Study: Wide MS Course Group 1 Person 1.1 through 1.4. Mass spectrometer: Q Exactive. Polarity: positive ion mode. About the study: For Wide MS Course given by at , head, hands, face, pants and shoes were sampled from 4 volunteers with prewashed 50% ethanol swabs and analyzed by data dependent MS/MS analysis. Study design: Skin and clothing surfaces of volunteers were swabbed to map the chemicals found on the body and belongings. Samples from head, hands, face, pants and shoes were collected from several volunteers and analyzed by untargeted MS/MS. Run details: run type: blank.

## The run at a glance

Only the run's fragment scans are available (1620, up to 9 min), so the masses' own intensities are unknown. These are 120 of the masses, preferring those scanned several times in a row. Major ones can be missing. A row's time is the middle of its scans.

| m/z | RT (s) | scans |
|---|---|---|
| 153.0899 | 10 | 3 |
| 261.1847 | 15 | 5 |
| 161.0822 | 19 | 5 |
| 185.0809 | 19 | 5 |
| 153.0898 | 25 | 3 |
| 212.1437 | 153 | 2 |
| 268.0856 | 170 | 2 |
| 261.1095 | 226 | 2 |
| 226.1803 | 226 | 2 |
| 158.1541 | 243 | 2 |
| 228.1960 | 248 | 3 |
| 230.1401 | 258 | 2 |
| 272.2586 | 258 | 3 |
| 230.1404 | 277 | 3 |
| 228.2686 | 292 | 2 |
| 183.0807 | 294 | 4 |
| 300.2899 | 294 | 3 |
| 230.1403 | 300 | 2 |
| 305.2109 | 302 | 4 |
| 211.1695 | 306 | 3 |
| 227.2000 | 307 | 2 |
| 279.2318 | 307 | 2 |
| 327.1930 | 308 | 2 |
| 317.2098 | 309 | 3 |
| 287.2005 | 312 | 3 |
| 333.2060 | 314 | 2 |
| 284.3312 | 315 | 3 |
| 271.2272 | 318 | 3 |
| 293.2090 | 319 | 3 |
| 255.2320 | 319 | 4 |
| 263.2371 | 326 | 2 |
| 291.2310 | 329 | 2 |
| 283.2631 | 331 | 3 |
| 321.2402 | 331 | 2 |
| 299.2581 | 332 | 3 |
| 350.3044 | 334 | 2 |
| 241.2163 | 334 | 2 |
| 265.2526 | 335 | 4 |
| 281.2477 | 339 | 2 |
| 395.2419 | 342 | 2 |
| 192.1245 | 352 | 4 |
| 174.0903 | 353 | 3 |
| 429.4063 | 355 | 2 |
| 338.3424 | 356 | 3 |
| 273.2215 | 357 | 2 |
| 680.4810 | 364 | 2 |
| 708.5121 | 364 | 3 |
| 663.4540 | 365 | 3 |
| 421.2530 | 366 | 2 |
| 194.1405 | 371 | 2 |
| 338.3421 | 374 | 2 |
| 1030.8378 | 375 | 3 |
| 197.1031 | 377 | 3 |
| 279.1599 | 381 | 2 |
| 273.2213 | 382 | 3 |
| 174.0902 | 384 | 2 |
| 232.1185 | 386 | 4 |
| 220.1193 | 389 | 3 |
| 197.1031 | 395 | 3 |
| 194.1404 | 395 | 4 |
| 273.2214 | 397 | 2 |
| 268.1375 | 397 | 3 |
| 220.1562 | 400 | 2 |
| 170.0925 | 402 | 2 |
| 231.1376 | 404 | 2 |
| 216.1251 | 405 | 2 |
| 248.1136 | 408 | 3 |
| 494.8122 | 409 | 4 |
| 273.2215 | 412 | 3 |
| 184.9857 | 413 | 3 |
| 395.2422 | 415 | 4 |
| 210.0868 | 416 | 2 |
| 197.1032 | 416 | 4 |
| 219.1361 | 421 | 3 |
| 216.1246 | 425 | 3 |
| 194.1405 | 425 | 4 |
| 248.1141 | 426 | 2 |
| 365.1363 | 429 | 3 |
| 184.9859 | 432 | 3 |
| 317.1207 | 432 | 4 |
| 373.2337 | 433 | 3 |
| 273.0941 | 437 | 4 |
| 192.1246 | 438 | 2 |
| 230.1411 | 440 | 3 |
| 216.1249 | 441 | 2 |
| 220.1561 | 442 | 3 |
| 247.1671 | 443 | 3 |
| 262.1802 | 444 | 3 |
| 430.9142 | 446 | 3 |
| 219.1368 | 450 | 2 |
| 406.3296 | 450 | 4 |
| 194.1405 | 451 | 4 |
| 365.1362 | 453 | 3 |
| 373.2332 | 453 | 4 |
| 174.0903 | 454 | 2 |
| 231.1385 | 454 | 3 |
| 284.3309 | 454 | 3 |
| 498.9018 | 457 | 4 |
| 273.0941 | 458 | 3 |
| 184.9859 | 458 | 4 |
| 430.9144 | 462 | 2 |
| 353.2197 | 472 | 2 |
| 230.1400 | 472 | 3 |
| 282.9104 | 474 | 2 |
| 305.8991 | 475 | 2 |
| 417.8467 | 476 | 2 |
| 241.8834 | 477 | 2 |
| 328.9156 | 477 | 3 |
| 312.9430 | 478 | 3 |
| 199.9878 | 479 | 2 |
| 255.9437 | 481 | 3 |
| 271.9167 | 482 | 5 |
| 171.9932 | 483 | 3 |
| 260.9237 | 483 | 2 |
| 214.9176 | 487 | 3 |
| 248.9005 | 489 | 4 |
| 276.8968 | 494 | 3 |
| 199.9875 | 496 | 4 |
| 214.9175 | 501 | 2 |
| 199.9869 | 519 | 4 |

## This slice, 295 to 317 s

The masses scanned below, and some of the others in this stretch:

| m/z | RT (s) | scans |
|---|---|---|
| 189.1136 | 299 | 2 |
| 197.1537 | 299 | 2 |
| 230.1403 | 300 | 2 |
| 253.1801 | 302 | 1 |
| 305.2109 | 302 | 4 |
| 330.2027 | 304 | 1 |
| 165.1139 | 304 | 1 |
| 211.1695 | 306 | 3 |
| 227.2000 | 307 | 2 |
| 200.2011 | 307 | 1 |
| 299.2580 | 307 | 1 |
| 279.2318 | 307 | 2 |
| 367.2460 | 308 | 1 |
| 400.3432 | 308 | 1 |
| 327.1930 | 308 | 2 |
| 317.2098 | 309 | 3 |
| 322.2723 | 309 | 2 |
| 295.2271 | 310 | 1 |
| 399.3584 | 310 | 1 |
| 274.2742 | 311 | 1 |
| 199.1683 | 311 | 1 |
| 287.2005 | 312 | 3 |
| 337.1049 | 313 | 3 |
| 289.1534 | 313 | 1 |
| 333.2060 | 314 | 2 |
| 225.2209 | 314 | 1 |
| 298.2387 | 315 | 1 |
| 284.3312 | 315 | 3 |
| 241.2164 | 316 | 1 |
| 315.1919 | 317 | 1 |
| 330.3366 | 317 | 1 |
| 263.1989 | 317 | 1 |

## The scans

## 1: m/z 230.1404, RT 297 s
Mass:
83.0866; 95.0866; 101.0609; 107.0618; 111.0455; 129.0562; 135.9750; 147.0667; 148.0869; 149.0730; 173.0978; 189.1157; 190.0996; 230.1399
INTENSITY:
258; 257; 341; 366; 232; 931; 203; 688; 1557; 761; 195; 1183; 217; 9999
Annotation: Tentative composition C12H16N5+.

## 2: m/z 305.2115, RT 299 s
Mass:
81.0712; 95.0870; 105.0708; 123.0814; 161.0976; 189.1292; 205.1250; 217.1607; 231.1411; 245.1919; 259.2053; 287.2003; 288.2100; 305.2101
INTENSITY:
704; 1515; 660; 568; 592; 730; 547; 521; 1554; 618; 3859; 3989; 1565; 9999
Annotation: Precursor loses C2H4O2 to 245.1919.

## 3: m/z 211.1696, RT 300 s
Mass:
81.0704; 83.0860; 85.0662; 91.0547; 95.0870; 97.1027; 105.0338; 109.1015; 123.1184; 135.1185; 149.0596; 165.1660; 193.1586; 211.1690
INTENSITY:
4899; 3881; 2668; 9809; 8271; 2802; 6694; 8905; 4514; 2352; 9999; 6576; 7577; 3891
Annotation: Composition C13H23O2+; not identified further. This scan alone may not settle the call.

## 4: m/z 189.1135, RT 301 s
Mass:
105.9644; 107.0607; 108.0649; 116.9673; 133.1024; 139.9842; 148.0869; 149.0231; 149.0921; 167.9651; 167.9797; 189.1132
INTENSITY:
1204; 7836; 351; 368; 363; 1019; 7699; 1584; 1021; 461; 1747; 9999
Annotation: Composition C10H13N4+; not identified further. This scan alone may not settle the call. (p = 0.97).
Peak assignments:
189.1132 precursor
148.0869 C8H10N3+ (C2H3N lost)
107.0607 C6H7N2+ (C4H6N2 lost)

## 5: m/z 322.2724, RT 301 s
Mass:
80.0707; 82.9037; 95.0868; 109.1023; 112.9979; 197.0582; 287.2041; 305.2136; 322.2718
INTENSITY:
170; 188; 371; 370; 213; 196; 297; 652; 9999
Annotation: Composition C18H37NNaO2+; not identified further. Another ion of the same compound would help confirm this.

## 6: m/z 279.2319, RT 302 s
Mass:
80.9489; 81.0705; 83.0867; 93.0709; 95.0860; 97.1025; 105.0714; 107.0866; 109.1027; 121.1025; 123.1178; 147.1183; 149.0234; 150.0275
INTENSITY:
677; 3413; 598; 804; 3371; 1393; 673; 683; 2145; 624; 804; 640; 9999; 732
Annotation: Composition C18H31O2+; not identified further.

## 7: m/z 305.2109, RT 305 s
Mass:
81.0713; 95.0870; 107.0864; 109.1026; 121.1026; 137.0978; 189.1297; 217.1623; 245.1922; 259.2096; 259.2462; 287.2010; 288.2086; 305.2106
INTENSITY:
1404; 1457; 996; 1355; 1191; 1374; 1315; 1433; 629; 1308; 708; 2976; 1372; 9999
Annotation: Precursor loses H2O to 287.2010. By mass alone: 107.0864 C8H11+.

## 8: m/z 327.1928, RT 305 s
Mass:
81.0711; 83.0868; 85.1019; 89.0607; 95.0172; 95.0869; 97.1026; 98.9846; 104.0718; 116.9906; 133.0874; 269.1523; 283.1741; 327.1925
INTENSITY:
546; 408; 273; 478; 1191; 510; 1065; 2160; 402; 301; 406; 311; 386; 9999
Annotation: Likely formula C19H28O3 ([M+Na]+, ion C19H28NaO3+). Another ion of the same compound would help confirm this. (p = 0.74).
Peak assignments:
327.1925 precursor
269.1523 C16H22NaO2+ (C3H6O lost)
95.0869 C7H11+
85.1019 C6H13+
83.0868 C6H11+
81.0711 C6H9+

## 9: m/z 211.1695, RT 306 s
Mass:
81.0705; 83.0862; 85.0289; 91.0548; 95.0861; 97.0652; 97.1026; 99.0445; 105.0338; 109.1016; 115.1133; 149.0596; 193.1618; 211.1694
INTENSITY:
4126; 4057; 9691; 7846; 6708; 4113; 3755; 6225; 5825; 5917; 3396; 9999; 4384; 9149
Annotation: Likely formula C13H22O2 ([M+H]+, ion C13H23O2+). (p = 0.82).
Peak assignments:
211.1694 precursor
109.1016 C8H13+ (C5H10O2 lost)
99.0445 C5H7O2+ (C8H16 lost)
97.0652 C6H9O+ (C7H14O lost)
95.0861 C7H11+ (C6H12O2 lost)
91.0548 C7H7+
85.0289 C4H5O2+ (C9H18 lost)
83.0862 C6H11+ (C7H12O2 lost)
81.0705 C6H9+ (C7H14O2 lost)

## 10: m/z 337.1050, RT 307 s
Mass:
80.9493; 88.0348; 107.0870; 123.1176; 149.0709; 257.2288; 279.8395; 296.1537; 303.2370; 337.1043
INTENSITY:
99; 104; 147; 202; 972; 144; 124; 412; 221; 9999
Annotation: Tentative composition C18H18NaO5+. This scan alone may not settle the call.

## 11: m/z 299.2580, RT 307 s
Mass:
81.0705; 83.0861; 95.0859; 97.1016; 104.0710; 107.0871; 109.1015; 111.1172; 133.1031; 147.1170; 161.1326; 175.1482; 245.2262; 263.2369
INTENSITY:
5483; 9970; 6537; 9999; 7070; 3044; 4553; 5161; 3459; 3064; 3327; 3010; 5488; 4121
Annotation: Likely formula C18H34O3 ([M+H]+, ion C18H35O3+). (p = 0.79).
Chance of each structure for C18H34O3 [M+H]+:
FA 18:1+1O, CCCCCCCCC1OC1CCCCCCCC(=O)O: 31%
10-Oxooctadecanoic acid, CCCCCCCCC(=O)CCCCCCCCC(=O)O: 5%
12-Oxooctadecanoic acid, CCCCCCC(=O)CCCCCCCCCCC(=O)O: 4%
something else: 60%
Peak assignments:
161.1326 C12H17+
147.1170 C11H15+
111.1172 C8H15+ (C10H20O3 lost)
109.1015 C8H13+ (C10H22O3 lost)
97.1016 C7H13+
95.0859 C7H11+
83.0861 C6H11+
81.0705 C6H9+

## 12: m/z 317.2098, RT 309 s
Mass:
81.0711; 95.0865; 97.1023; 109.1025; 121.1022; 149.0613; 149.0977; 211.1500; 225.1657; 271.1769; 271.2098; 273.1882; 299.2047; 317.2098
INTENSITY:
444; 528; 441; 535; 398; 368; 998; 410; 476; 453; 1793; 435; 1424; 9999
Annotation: Composition C18H30NaO3+; not identified further. Another ion of the same compound would help confirm this.

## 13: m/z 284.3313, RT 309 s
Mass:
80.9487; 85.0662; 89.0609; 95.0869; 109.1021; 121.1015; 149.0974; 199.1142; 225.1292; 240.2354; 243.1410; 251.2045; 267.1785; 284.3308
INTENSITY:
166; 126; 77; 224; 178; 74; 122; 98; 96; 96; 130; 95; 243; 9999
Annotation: Tentative composition C19H42N+. This scan alone may not settle the call.

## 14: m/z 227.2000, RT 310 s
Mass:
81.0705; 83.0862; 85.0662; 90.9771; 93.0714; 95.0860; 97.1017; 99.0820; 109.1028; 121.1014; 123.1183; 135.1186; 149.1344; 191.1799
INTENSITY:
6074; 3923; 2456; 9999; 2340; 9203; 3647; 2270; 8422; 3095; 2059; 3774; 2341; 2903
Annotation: Precursor loses 2 H2O to 191.1799. By mass alone: 97.1017 C7H13+, 95.0860 C7H11+, 83.0862 C6H11+, 81.0705 C6H9+.

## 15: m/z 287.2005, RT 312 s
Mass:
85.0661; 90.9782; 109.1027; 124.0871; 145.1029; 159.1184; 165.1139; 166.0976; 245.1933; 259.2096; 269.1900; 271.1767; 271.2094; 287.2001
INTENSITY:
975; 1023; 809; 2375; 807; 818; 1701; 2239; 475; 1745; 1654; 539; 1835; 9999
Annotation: Precursor loses H2O to 269.1900. By mass alone: 124.0871 C6H10N3+.

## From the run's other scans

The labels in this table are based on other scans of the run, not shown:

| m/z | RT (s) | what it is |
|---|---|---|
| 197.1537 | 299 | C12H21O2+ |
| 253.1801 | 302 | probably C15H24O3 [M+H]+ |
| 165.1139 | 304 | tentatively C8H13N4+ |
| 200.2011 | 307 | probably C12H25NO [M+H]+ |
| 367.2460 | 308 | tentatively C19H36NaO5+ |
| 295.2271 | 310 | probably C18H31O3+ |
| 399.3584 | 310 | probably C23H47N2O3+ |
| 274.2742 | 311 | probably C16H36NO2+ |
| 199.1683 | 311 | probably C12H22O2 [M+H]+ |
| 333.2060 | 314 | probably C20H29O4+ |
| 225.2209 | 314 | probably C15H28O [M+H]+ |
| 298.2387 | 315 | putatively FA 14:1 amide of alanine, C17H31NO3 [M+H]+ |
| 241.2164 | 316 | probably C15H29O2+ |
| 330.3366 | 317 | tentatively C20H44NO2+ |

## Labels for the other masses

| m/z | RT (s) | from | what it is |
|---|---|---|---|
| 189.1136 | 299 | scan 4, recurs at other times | probably C10H13N4+ (perhaps background, or a peak's tail) |
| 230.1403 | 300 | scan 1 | tentatively C12H16N5+ |
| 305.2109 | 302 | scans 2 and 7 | unknown |
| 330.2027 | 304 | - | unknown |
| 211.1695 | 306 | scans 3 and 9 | probably C13H22O2 [M+H]+ |
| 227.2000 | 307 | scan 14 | unknown |
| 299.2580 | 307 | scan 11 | probably C18H34O3 [M+H]+ |
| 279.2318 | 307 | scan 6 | probably C18H31O2+ |
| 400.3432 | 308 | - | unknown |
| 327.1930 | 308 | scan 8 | probably C19H28O3 [M+Na]+ |
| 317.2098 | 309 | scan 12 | probably C18H30NaO3+ |
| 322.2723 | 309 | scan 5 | probably C18H37NNaO2+ |
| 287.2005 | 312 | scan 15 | unknown |
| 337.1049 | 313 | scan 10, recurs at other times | tentatively C18H18NaO5+ (perhaps background, or a peak's tail) |
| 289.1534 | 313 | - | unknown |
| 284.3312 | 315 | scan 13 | tentatively C19H42N+ |
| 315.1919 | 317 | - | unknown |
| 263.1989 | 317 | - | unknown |